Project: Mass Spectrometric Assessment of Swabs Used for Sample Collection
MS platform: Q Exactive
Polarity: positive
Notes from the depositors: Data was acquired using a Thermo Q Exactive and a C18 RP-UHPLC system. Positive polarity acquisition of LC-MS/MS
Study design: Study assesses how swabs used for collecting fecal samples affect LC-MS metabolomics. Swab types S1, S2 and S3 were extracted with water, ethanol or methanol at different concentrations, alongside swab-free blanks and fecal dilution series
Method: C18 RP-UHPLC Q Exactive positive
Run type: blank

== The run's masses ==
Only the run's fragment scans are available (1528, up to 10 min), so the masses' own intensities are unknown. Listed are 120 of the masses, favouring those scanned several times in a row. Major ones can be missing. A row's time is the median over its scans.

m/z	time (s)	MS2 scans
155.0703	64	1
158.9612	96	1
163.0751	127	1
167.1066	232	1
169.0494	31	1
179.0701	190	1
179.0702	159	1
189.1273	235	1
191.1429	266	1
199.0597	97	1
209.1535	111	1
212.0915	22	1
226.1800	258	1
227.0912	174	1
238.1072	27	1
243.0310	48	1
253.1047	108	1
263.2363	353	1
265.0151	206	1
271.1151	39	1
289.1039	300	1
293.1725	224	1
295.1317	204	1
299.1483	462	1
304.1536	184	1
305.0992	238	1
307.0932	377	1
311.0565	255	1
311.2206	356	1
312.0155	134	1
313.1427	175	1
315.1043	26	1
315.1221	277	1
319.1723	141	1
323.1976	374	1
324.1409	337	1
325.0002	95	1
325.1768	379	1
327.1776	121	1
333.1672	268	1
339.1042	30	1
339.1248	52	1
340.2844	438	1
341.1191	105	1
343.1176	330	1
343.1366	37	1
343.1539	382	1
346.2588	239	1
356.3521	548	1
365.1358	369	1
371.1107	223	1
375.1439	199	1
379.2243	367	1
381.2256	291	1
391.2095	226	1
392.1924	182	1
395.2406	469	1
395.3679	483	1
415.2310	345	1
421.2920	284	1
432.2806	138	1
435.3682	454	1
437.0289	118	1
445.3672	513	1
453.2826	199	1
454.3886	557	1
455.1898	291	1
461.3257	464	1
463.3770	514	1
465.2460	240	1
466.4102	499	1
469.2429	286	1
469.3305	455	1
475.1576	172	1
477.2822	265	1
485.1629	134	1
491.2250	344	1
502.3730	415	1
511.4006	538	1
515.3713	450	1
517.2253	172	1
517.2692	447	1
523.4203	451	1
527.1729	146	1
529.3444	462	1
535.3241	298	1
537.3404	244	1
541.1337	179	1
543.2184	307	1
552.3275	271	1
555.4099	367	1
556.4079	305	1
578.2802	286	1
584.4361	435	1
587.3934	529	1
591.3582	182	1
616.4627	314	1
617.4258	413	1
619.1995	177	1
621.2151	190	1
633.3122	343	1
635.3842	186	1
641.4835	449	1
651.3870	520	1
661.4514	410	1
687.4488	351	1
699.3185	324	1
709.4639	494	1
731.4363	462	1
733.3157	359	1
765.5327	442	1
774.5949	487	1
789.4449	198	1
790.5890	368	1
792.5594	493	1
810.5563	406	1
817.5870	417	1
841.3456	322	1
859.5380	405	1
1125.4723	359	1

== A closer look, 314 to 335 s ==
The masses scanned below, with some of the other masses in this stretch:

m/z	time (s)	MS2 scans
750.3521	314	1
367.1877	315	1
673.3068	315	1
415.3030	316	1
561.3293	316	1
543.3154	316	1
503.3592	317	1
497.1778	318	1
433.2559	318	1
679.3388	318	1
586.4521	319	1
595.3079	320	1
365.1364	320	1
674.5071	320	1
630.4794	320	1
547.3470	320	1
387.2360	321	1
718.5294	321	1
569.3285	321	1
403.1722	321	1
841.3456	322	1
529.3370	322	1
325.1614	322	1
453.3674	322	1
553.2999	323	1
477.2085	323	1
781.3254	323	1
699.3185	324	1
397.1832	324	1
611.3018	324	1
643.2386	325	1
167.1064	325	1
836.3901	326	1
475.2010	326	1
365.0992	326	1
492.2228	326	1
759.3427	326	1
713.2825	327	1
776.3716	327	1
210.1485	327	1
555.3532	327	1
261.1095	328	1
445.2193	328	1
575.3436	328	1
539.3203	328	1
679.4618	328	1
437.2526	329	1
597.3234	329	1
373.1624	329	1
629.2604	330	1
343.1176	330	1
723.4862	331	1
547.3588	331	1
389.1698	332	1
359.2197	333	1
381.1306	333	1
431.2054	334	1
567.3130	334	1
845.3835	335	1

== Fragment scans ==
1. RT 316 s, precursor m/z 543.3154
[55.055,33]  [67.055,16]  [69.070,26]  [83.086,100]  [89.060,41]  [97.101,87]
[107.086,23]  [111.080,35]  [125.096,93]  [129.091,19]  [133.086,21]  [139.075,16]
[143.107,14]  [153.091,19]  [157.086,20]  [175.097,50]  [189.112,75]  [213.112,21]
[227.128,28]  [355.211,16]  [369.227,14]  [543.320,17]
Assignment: Composition C28H47O10+; not identified further. Another ion of the same compound would help confirm this.
Fragment ions:
  55.055 C4H7+
  67.055 C5H7+
  69.070 C5H9+
  83.086 C6H11+
  89.060 C4H9O2+
  97.101 C7H13+
  107.086 C8H11+
  111.080 C7H11O+
  125.096 C8H13O+
  129.091 C7H13O2+
  133.086 C6H13O3+
  139.075 C8H11O2+
  143.107 C8H15O2+
  153.091 C9H13O2+
  157.086 C8H13O3+
  175.097 C8H15O4+
  189.112 C9H17O4+
  213.112 C11H17O4+
  227.128 C12H19O4+
  355.211 C19H31O6+ loss of C9H16O4
  369.227 C20H33O6+ loss of C8H14O4
  543.320 precursor

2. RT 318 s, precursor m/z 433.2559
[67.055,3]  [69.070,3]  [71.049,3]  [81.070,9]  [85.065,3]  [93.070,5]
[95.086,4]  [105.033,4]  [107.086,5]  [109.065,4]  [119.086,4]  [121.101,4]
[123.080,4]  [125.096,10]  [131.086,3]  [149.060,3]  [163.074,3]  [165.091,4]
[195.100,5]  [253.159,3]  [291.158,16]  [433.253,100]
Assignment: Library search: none. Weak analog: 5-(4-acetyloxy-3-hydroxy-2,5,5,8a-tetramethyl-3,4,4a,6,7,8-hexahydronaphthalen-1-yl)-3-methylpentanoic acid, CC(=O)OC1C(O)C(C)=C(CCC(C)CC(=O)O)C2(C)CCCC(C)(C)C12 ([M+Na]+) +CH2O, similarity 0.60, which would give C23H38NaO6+. Formula candidates: C23H38NaO6+, score 0.11. Low-mass fragments fit 131.086 C10H11+, 125.096 C8H13O+, 121.101 C9H13+, 119.086 C9H11+, 109.065 C7H9O+, 107.086 C8H11+, 95.086 C7H11+, 93.070 C7H9+, 85.065 C5H9O+, 81.070 C6H9+, 71.049 C4H7O+, 69.070 C5H9+, 67.055 C5H7+.

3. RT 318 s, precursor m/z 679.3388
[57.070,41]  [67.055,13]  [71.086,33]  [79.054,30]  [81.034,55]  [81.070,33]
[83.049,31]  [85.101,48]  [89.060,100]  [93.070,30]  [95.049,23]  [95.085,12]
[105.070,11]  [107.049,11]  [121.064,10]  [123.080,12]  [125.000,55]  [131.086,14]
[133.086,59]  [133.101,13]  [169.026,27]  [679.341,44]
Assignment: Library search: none. Formula candidates: C39H52O8P+, score 0.19. Low-mass fragments fit 133.101 C10H13+, 133.086 C6H13O3+, 131.086 C10H11+, 107.049 C7H7O+, 105.070 C8H9+, 95.085 C7H11+, 95.049 C6H7O+, 93.070 C7H9+, 89.060 C4H9O2+, 85.101 C6H13+, 83.049 C5H7O+, 81.070 C6H9+, 81.034 C5H5O+, 79.054 C6H7+, 71.086 C5H11+, 67.055 C5H7+, 57.070 C4H9+. Often a marker: 133.086 (polyethylene glycol unit), 89.060 (polyethylene glycol unit); isomers are possible.

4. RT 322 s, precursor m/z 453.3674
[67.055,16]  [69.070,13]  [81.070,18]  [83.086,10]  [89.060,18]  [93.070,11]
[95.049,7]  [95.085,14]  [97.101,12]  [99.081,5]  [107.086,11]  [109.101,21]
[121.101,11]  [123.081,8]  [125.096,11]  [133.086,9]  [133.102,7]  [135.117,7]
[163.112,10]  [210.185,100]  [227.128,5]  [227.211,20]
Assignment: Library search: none. Formula candidates: C26H49N2O4+, score 0.76. Top candidate: [M+H]+ of C26H48N2O4. Assuming C26H49N2O4+: peaks explained: 227.211 C13H27N2O+, 227.128 C12H19O4+, 210.185 C13H24NO+, 163.112 C11H15O+, 135.117 C10H15+, 133.102 C10H13+, 125.096 C8H13O+, 123.081 C8H11O+, 121.101 C9H13+, 109.101 C8H13+, 107.086 C8H11+, 99.081 C6H11O+, 97.101 C7H13+, 95.085 C7H11+, 95.049 C6H7O+, 93.070 C7H9+, 83.086 C6H11+, 81.070 C6H9+, 69.070 C5H9+, 67.055 C5H7+.

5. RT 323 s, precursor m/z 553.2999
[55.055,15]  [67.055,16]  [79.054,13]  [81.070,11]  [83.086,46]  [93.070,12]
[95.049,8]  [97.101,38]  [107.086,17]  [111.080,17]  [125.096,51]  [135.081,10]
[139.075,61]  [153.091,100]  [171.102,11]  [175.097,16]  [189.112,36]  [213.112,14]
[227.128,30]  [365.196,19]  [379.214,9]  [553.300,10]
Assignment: Best ion formula, uncertain: C29H45O10+. Another ion of the same compound would help confirm this.
Fragment ions:
  55.055 C4H7+
  67.055 C5H7+
  79.054 C6H7+
  81.070 C6H9+
  83.086 C6H11+
  93.070 C7H9+
  95.049 C6H7O+
  97.101 C7H13+
  107.086 C8H11+
  111.080 C7H11O+
  125.096 C8H13O+
  135.081 C9H11O+
  139.075 C8H11O2+
  153.091 C9H13O2+
  171.102 C9H15O3+
  175.097 C8H15O4+
  189.112 C9H17O4+
  213.112 C11H17O4+
  227.128 C12H19O4+
  365.196 C20H29O6+ loss of C9H16O4
  553.300 precursor

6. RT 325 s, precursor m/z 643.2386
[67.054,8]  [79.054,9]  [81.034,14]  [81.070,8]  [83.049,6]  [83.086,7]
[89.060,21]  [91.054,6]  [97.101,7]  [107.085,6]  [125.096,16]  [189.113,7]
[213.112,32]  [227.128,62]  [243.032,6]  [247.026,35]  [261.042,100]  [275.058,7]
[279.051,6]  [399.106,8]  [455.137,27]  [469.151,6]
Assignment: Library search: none. Formula: undetermined. Low-mass fragments fit 125.096 C8H13O+, 107.085 C8H11+, 97.101 C7H13+, 91.054 C7H7+, 89.060 C4H9O2+, 83.086 C6H11+, 83.049 C5H7O+, 81.070 C6H9+, 81.034 C5H5O+, 79.054 C6H7+, 67.054 C5H7+. Often a marker: 89.060 (polyethylene glycol unit); isomers are possible.

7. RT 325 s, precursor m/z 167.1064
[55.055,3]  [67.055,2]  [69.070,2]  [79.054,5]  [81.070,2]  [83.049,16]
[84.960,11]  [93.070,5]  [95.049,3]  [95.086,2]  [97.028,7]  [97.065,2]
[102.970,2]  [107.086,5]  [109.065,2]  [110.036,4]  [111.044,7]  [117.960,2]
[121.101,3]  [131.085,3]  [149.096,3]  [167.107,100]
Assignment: Likely formula C10H14O2 ([M+H]+, ion C10H15O2+).
Fragment ions:
  55.055 C4H7+ loss of C6H8O2
  67.055 C5H7+ loss of C5H8O2
  69.070 C5H9+ loss of C5H6O2
  79.054 C6H7+ loss of C4H8O2
  81.070 C6H9+ loss of C4H6O2
  83.049 C5H7O+ loss of C5H8O
  93.070 C7H9+ loss of C3H6O2
  95.049 C6H7O+ loss of C4H8O
  95.086 C7H11+ loss of C3H4O2
  97.028 C5H5O2+ loss of C5H10
  97.065 C6H9O+ loss of C4H6O
  107.086 C8H11+ loss of C2H4O2
  109.065 C7H9O+ loss of C3H6O
  110.036 C6H6O2+•
  111.044 C6H7O2+ loss of C4H8
  121.101 C9H13+ loss of CH2O2
  131.085 C10H11+ loss of 2 H2O
  149.096 C10H13O+ loss of H2O
  167.107 precursor

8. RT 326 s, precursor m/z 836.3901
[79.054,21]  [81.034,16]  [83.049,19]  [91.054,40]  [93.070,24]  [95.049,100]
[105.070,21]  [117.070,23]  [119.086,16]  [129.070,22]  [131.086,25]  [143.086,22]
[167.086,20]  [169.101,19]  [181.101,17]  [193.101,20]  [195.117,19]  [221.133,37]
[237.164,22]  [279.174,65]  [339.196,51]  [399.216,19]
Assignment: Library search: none. Formula: undetermined. Low-mass fragments fit 169.101 C13H13+, 143.086 C11H11+, 131.086 C10H11+, 129.070 C10H9+, 119.086 C9H11+, 117.070 C9H9+, 105.070 C8H9+, 95.049 C6H7O+, 93.070 C7H9+, 91.054 C7H7+, 83.049 C5H7O+, 81.034 C5H5O+, 79.054 C6H7+. Often a marker: 91.054 (benzyl or tropylium); isomers are possible.

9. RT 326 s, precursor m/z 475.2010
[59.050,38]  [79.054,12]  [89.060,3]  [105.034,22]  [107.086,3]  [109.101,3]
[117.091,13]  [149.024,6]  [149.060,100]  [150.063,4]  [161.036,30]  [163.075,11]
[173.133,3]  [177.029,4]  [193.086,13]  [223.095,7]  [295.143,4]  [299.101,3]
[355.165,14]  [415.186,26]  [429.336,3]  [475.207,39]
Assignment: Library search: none. Formula: undetermined. Low-mass fragments fit 79.054 C6H7+, 59.050 C3H7O+.

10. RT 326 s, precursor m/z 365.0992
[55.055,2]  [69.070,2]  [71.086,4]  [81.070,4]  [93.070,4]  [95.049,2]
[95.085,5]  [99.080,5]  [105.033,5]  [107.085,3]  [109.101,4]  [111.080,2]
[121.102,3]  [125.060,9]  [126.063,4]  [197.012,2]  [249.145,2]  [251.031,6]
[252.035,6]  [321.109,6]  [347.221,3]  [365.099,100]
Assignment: Best ion formula, uncertain: C19H18NaO6+. A better scan would help confirm this.
Structure candidates for C19H18O6 [M+Na]+, most likely first:
  COc1cc(C(=O)C=Cc2ccc(C(=O)O)cc2)cc(OC)c1OC: 0.13
  2-[bis(4-methoxyphenyl)methylidene]butanedioic acid, COc1ccc(C(=C(CC(=O)O)C(=O)O)c2ccc(OC)cc2)cc1: 0.06
  COc1cc(OC)c(C(=O)C=Cc2cccc(C(=O)O)c2)c(OC)c1: 0.04
  not listed: 0.77
Fragment ions:
  55.055 C4H7+
  69.070 C5H9+
  71.086 C5H11+
  81.070 C6H9+
  93.070 C7H9+
  95.049 C6H7O+
  95.085 C7H11+
  99.080 C6H11O+
  105.033 C7H5O+
  107.085 C8H11+
  109.101 C8H13+
  111.080 C7H11O+
  121.102 C9H13+
  125.060 C7H9O2+
  251.031 C13H8NaO4+ loss of C6H10O2
  321.109 C18H18NaO4+ loss of CO2
  365.099 precursor

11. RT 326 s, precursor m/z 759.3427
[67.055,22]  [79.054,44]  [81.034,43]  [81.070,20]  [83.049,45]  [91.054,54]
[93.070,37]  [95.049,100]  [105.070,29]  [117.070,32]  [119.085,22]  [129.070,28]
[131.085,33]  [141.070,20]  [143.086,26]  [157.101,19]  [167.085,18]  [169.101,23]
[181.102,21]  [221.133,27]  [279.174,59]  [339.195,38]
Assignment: Best ion formula, uncertain: C36H55O17+. Another ion of the same compound would help confirm this.
Fragment ions:
  67.055 C5H7+
  79.054 C6H7+
  81.034 C5H5O+
  81.070 C6H9+
  83.049 C5H7O+
  91.054 C7H7+
  93.070 C7H9+
  95.049 C6H7O+
  105.070 C8H9+
  117.070 C9H9+
  119.085 C9H11+
  129.070 C10H9+
  131.085 C10H11+
  141.070 C11H9+
  143.086 C11H11+
  157.101 C12H13+
  167.085 C13H11+
  169.101 C13H13+
  181.102 C14H13+
  221.133 C17H17+
  279.174 C20H23O+
  339.195 C22H27O3+

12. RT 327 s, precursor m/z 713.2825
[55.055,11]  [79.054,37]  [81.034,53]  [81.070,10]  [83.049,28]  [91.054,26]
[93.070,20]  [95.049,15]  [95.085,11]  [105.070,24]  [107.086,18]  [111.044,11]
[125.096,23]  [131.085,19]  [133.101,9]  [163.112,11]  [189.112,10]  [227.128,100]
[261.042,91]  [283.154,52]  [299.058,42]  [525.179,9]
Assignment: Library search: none. Formula: undetermined. Low-mass fragments fit 163.112 C11H15O+, 133.101 C10H13+, 131.085 C10H11+, 125.096 C8H13O+, 111.044 C6H7O2+, 107.086 C8H11+, 105.070 C8H9+, 95.085 C7H11+, 95.049 C6H7O+, 93.070 C7H9+, 91.054 C7H7+, 83.049 C5H7O+, 81.070 C6H9+, 81.034 C5H5O+, 79.054 C6H7+, 55.055 C4H7+. Often a marker: 91.054 (benzyl or tropylium); isomers are possible.

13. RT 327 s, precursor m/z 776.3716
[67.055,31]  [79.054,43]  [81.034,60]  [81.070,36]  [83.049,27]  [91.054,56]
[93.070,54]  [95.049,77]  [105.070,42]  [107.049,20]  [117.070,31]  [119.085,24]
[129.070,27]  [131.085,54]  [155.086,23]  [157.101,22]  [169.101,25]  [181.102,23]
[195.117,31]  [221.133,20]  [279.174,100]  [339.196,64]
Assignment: Likely formula C36H54O17 ([M+NH4]+, ion C36H58NO17+).
Fragment ions:
  67.055 C5H7+
  79.054 C6H7+
  81.034 C5H5O+
  81.070 C6H9+
  83.049 C5H7O+
  91.054 C7H7+
  93.070 C7H9+
  95.049 C6H7O+
  105.070 C8H9+
  107.049 C7H7O+
  117.070 C9H9+
  119.085 C9H11+
  129.070 C10H9+
  131.085 C10H11+
  155.086 C12H11+
  157.101 C12H13+
  169.101 C13H13+
  181.102 C14H13+
  195.117 C15H15+
  221.133 C17H17+
  279.174 C20H23O+
  339.196 C22H27O3+

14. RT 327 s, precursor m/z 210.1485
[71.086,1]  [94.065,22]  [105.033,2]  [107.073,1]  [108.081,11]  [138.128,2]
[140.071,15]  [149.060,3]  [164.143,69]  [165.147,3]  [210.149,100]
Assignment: Likely formula C12H19NO2 ([M+H]+, ion C12H20NO2+). Class: Carboxylic acids and derivatives.
Fragment ions:
  94.065 C6H8N+ loss of C6H12O2
  108.081 C7H10N+ loss of C5H10O2
  140.071 C7H10NO2+ loss of C5H10
  164.143 C11H18N+ loss of CH2O2
  210.149 precursor

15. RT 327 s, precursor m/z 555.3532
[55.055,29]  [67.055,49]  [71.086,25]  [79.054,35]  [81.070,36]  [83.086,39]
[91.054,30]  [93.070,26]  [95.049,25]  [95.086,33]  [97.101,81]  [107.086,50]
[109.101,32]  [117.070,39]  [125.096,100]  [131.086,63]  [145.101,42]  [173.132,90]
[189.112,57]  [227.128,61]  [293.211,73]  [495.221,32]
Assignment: Best ion formula, uncertain: C30H51O9+.
Fragment ions:
  55.055 C4H7+
  67.055 C5H7+
  71.086 C5H11+
  79.054 C6H7+
  81.070 C6H9+
  83.086 C6H11+
  91.054 C7H7+
  93.070 C7H9+
  95.049 C6H7O+
  95.086 C7H11+
  97.101 C7H13+
  107.086 C8H11+
  109.101 C8H13+
  117.070 C9H9+
  125.096 C8H13O+
  131.086 C10H11+
  145.101 C11H13+
  173.132 C13H17+
  189.112 C9H17O4+
  227.128 C12H19O4+
  293.211 C18H29O3+

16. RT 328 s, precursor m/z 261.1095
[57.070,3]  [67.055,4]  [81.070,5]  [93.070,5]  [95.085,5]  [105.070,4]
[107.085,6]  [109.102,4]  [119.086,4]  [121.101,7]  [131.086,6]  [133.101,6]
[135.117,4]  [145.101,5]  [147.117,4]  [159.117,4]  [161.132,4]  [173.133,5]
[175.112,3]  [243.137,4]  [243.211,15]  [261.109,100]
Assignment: Likely formula C13H18O4 ([M+Na]+, ion C13H18NaO4+).
Fragment ions:
  57.070 C4H9+
  67.055 C5H7+ loss of C8H11NaO4
  81.070 C6H9+ loss of C7H9NaO4
  93.070 C7H9+ loss of C6H9NaO4
  95.085 C7H11+ loss of C6H7NaO4
  105.070 C8H9+ loss of C5H9NaO4
  107.085 C8H11+ loss of C5H7NaO4
  109.102 C8H13+ loss of C5H5NaO4
  119.086 C9H11+ loss of C4H7NaO4
  121.101 C9H13+ loss of C4H5NaO4
  131.086 C10H11+ loss of C3H7NaO4
  133.101 C10H13+ loss of C3H5NaO4
  135.117 C10H15+ loss of C3H3NaO4
  145.101 C11H13+ loss of C2H5NaO4
  147.117 C11H15+ loss of C2H3NaO4
  159.117 C12H15+ loss of CH3NaO4
  175.112 C12H15O+ loss of CH3NaO3
  261.109 precursor

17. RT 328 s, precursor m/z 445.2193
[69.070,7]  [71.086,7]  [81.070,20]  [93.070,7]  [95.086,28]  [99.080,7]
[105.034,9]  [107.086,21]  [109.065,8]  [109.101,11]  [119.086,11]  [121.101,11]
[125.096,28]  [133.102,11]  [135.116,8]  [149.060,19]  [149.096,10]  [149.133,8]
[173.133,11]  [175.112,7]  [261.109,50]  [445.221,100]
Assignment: Best ion formula, uncertain: C23H34NaO7+.
Fragment ions:
  69.070 C5H9+
  71.086 C5H11+
  81.070 C6H9+
  93.070 C7H9+
  95.086 C7H11+
  99.080 C6H11O+
  105.034 C7H5O+
  107.086 C8H11+
  109.065 C7H9O+
  109.101 C8H13+
  119.086 C9H11+
  121.101 C9H13+
  125.096 C8H13O+
  133.102 C10H13+
  135.116 C10H15+
  149.060 C9H9O2+
  149.096 C10H13O+
  149.133 C11H17+
  173.133 C13H17+
  175.112 C12H15O+
  261.109 C13H18NaO4+ loss of C10H16O3
  445.221 precursor

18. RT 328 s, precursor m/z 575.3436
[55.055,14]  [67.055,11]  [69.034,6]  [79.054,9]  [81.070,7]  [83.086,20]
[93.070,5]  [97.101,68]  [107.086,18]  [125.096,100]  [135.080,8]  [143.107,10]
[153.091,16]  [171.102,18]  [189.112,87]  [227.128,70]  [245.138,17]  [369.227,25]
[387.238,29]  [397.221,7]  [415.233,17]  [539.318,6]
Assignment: Best ion formula, uncertain: C29H51O11+.
Fragment ions:
  55.055 C4H7+
  67.055 C5H7+
  69.034 C4H5O+
  79.054 C6H7+
  81.070 C6H9+
  83.086 C6H11+
  93.070 C7H9+
  97.101 C7H13+
  107.086 C8H11+
  125.096 C8H13O+
  135.080 C9H11O+
  143.107 C8H15O2+
  153.091 C9H13O2+
  171.102 C9H15O3+
  189.112 C9H17O4+
  227.128 C12H19O4+
  245.138 C12H21O5+
  369.227 C20H33O6+
  387.238 C20H35O7+ loss of C9H16O4
  397.221 C21H33O7+ loss of C8H18O4
  415.233 C21H35O8+ loss of C8H16O3

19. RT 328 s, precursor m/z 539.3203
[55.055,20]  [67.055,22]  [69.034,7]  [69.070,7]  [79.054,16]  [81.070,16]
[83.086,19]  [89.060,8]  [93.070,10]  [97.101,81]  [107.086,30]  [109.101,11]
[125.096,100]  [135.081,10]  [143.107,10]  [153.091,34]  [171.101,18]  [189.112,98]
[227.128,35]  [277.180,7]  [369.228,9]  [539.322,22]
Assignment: Best ion formula, uncertain: C29H47O9+. Another ion of the same compound would help confirm this.
Fragment ions:
  55.055 C4H7+
  67.055 C5H7+
  69.034 C4H5O+
  69.070 C5H9+
  79.054 C6H7+
  81.070 C6H9+
  83.086 C6H11+
  89.060 C4H9O2+
  93.070 C7H9+
  97.101 C7H13+
  107.086 C8H11+
  109.101 C8H13+
  125.096 C8H13O+
  135.081 C9H11O+
  143.107 C8H15O2+
  153.091 C9H13O2+
  171.101 C9H15O3+
  189.112 C9H17O4+
  227.128 C12H19O4+
  277.180 C17H25O3+
  369.228 C20H33O6+ loss of C9H14O3
  539.322 precursor

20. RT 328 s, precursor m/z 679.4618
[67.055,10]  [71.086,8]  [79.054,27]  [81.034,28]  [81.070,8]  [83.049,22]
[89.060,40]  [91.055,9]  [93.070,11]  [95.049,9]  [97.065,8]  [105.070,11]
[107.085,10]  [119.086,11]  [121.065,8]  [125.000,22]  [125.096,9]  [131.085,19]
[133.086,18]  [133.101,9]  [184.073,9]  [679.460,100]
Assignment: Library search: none. Formula candidates: C35H67O12+, score 0.63. Top candidate: [M+H]+ of C35H66O12. Assuming C35H67O12+: fragment formulas: 133.101 C10H13+, 133.086 C6H13O3+, 131.085 C10H11+, 125.096 C8H13O+, 121.065 C8H9O+, 119.086 C9H11+, 107.085 C8H11+, 105.070 C8H9+, 97.065 C6H9O+, 95.049 C6H7O+, 93.070 C7H9+, 91.055 C7H7+, 89.060 C4H9O2+, 83.049 C5H7O+, 81.070 C6H9+, 81.034 C5H5O+, 79.054 C6H7+, 71.086 C5H11+, 67.055 C5H7+.

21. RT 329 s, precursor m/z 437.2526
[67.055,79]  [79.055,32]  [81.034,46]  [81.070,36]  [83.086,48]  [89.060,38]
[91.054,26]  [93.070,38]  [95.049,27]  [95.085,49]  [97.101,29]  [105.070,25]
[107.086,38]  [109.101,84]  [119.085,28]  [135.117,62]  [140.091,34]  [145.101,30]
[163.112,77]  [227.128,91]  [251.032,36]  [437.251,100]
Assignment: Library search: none. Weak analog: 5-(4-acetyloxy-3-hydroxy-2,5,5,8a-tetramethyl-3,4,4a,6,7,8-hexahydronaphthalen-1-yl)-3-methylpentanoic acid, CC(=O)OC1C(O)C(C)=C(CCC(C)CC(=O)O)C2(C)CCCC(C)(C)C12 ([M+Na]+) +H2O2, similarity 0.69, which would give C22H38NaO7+. Formula candidates: C24H37O7+, score 0.81. Assuming C24H37O7+: fragment formulas: 227.128 C12H19O4+, 163.112 C11H15O+, 145.101 C11H13+, 135.117 C10H15+, 119.085 C9H11+, 109.101 C8H13+, 107.086 C8H11+, 105.070 C8H9+, 97.101 C7H13+, 95.085 C7H11+, 95.049 C6H7O+, 93.070 C7H9+, 91.054 C7H7+, 83.086 C6H11+, 81.070 C6H9+, 81.034 C5H5O+, 79.055 C6H7+, 67.055 C5H7+.

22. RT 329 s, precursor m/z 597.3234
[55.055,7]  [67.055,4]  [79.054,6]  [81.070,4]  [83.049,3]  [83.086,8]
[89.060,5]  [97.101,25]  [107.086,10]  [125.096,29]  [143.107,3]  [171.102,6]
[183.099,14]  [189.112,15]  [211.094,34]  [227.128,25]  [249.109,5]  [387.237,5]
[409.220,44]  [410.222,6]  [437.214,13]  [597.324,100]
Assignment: Best ion formula, uncertain: C29H50NaO11+.
Fragment ions:
  55.055 C4H7+
  67.055 C5H7+
  79.054 C6H7+
  81.070 C6H9+
  83.049 C5H7O+
  83.086 C6H11+
  89.060 C4H9O2+
  97.101 C7H13+
  107.086 C8H11+
  125.096 C8H13O+
  143.107 C8H15O2+
  171.102 C9H15O3+
  183.099 C8H16NaO3+
  189.112 C9H17O4+
  211.094 C9H16NaO4+
  227.128 C12H19O4+
  249.109 C12H18NaO4+
  409.220 C20H34NaO7+ loss of C9H16O4
  437.214 C21H34NaO8+ loss of C8H16O3
  597.324 precursor

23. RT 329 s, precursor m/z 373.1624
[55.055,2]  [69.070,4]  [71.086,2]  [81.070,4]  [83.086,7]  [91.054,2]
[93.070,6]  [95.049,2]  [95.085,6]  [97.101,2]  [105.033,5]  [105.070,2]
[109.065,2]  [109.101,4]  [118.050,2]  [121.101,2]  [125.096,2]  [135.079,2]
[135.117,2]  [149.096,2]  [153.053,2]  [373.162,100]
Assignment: Likely formula C19H26O6 ([M+Na]+, ion C19H26NaO6+).
Fragment ions:
  55.055 C4H7+
  69.070 C5H9+
  71.086 C5H11+
  81.070 C6H9+
  83.086 C6H11+
  91.054 C7H7+
  93.070 C7H9+
  95.049 C6H7O+
  95.085 C7H11+
  97.101 C7H13+
  105.033 C7H5O+
  105.070 C8H9+
  109.065 C7H9O+
  109.101 C8H13+
  121.101 C9H13+
  125.096 C8H13O+
  135.117 C10H15+
  149.096 C10H13O+
  153.053 C6H10NaO3+
  373.162 precursor

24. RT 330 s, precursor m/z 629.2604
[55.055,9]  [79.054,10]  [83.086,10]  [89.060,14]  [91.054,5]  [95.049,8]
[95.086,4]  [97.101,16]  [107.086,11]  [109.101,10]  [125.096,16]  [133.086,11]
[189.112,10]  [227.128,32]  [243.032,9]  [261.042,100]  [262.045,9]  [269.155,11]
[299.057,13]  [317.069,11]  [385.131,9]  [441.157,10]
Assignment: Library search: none. Formula: undetermined. Low-mass fragments fit 133.086 C6H13O3+, 125.096 C8H13O+, 109.101 C8H13+, 107.086 C8H11+, 97.101 C7H13+, 95.049 C6H7O+, 89.060 C4H9O2+, 83.086 C6H11+, 79.054 C6H7+, 55.055 C4H7+.

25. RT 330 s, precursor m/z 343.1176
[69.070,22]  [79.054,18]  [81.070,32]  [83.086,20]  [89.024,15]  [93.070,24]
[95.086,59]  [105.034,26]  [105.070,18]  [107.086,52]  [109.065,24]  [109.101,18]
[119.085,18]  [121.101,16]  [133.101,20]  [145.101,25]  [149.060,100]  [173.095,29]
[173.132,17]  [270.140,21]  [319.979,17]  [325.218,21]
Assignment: Best ion formula, uncertain: C19H19O6+. Another ion of the same compound would help confirm this.
Fragment ions:
  69.070 C5H9+
  79.054 C6H7+
  81.070 C6H9+
  83.086 C6H11+
  93.070 C7H9+
  95.086 C7H11+
  105.034 C7H5O+
  105.070 C8H9+
  107.086 C8H11+
  109.065 C7H9O+
  109.101 C8H13+
  119.085 C9H11+
  121.101 C9H13+
  133.101 C10H13+
  145.101 C11H13+ loss of C8H6O6
  149.060 C9H9O2+ loss of C10H10O4

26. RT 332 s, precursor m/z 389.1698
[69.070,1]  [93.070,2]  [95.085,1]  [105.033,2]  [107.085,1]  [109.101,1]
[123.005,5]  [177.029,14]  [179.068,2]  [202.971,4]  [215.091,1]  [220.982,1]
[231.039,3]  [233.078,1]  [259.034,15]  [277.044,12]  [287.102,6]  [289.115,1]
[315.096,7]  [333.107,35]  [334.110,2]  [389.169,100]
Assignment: Likely formula C16H31O7P ([M+Na]+, ion C16H31NaO7P+).
Fragment ions:
  93.070 C7H9+
  105.033 C7H5O+
  123.005 C4H4NaO3+
  177.029 C4H11NaO4P+
  179.068 C8H12NaO3+
  202.971 C4H5NaO6P+ loss of C12H26O
  231.039 C7H13NaO5P+ loss of C9H18O2
  259.034 C8H13NaO6P+ loss of C8H18O
  277.044 C8H15NaO7P+ loss of C8H16
  287.102 C11H21NaO5P+ loss of C5H10O2
  315.096 C12H21NaO6P+ loss of C4H10O
  333.107 C12H23NaO7P+ loss of C4H8
  389.169 precursor

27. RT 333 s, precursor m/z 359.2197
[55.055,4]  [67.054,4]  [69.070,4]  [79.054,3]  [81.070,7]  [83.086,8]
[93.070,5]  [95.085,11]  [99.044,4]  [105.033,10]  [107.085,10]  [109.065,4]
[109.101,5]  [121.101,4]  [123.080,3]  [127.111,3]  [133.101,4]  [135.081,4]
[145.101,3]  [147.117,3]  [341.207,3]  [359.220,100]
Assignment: Composition C22H31O4+; not identified further.
Fragment ions:
  55.055 C4H7+
  67.054 C5H7+
  69.070 C5H9+
  79.054 C6H7+
  81.070 C6H9+
  83.086 C6H11+
  93.070 C7H9+
  95.085 C7H11+
  99.044 C5H7O2+
  105.033 C7H5O+
  107.085 C8H11+
  109.065 C7H9O+
  109.101 C8H13+
  121.101 C9H13+
  123.080 C8H11O+
  127.111 C8H15O+
  133.101 C10H13+
  135.081 C9H11O+
  145.101 C11H13+
  147.117 C11H15+
  359.220 precursor

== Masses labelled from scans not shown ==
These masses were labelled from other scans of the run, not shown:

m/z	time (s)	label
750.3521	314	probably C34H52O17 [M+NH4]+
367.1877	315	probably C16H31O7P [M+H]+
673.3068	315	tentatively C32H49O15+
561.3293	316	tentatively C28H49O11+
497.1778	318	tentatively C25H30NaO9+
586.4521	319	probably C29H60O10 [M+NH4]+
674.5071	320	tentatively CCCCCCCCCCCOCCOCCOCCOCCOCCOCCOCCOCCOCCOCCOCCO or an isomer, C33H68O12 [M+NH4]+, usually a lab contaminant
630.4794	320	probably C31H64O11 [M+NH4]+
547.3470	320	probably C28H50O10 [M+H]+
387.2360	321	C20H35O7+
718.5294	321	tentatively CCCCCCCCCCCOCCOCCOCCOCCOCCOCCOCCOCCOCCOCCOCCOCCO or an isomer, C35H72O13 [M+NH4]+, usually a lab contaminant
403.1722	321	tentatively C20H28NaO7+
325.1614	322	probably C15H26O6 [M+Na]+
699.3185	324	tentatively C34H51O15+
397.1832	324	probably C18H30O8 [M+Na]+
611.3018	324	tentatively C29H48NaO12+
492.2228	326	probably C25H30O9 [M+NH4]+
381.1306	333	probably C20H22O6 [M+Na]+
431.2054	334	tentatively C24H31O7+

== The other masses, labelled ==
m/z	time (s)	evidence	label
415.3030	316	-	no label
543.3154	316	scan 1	probably C28H47O10+
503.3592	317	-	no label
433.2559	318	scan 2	no label
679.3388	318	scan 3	no label
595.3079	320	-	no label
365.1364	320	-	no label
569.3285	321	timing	probably [M+Na]+ of the molecule that gives 547.3470 (C28H50O10)
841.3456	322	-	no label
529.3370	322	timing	probably [M+H-H2O]+ of the molecule that gives 547.3470 (C28H50O10)
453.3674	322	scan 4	no label
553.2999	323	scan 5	tentatively C29H45O10+
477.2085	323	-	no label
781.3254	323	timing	probably [M+Na]+ of the molecule that gives 776.3716 (C36H54O17)
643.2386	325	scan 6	no label
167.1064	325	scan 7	probably C10H14O2 [M+H]+
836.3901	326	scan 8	no label
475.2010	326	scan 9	no label
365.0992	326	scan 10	tentatively C19H18NaO6+
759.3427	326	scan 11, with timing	probably [M+H]+ of the molecule that gives 776.3716 (C36H54O17)
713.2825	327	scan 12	no label
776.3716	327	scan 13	probably C36H54O17 [M+NH4]+
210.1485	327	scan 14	probably C12H19NO2 [M+H]+
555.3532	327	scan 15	tentatively C30H51O9+
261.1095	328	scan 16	probably C13H18O4 [M+Na]+
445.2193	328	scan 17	tentatively C23H34NaO7+
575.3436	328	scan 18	tentatively C29H51O11+
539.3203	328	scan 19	tentatively C29H47O9+
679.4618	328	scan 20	no label
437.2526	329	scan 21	no label
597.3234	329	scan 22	tentatively C29H50NaO11+
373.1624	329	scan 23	probably C19H26O6 [M+Na]+
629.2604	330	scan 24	no label
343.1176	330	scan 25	tentatively C19H19O6+
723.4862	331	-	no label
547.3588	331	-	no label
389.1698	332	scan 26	probably C16H31O7P [M+Na]+
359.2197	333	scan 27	C22H31O4+
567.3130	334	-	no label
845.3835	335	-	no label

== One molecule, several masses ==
- At 320 s, 3 masses probably come from one molecule, C28H50O10: 547.3470 [M+H]+, 569.3285 [M+Na]+ and 529.3370 [M+H-H2O]+.
- At 327 s, 3 masses probably come from one molecule, C36H54O17: 776.3716 [M+NH4]+, 759.3427 [M+H]+ and 781.3254 [M+Na]+.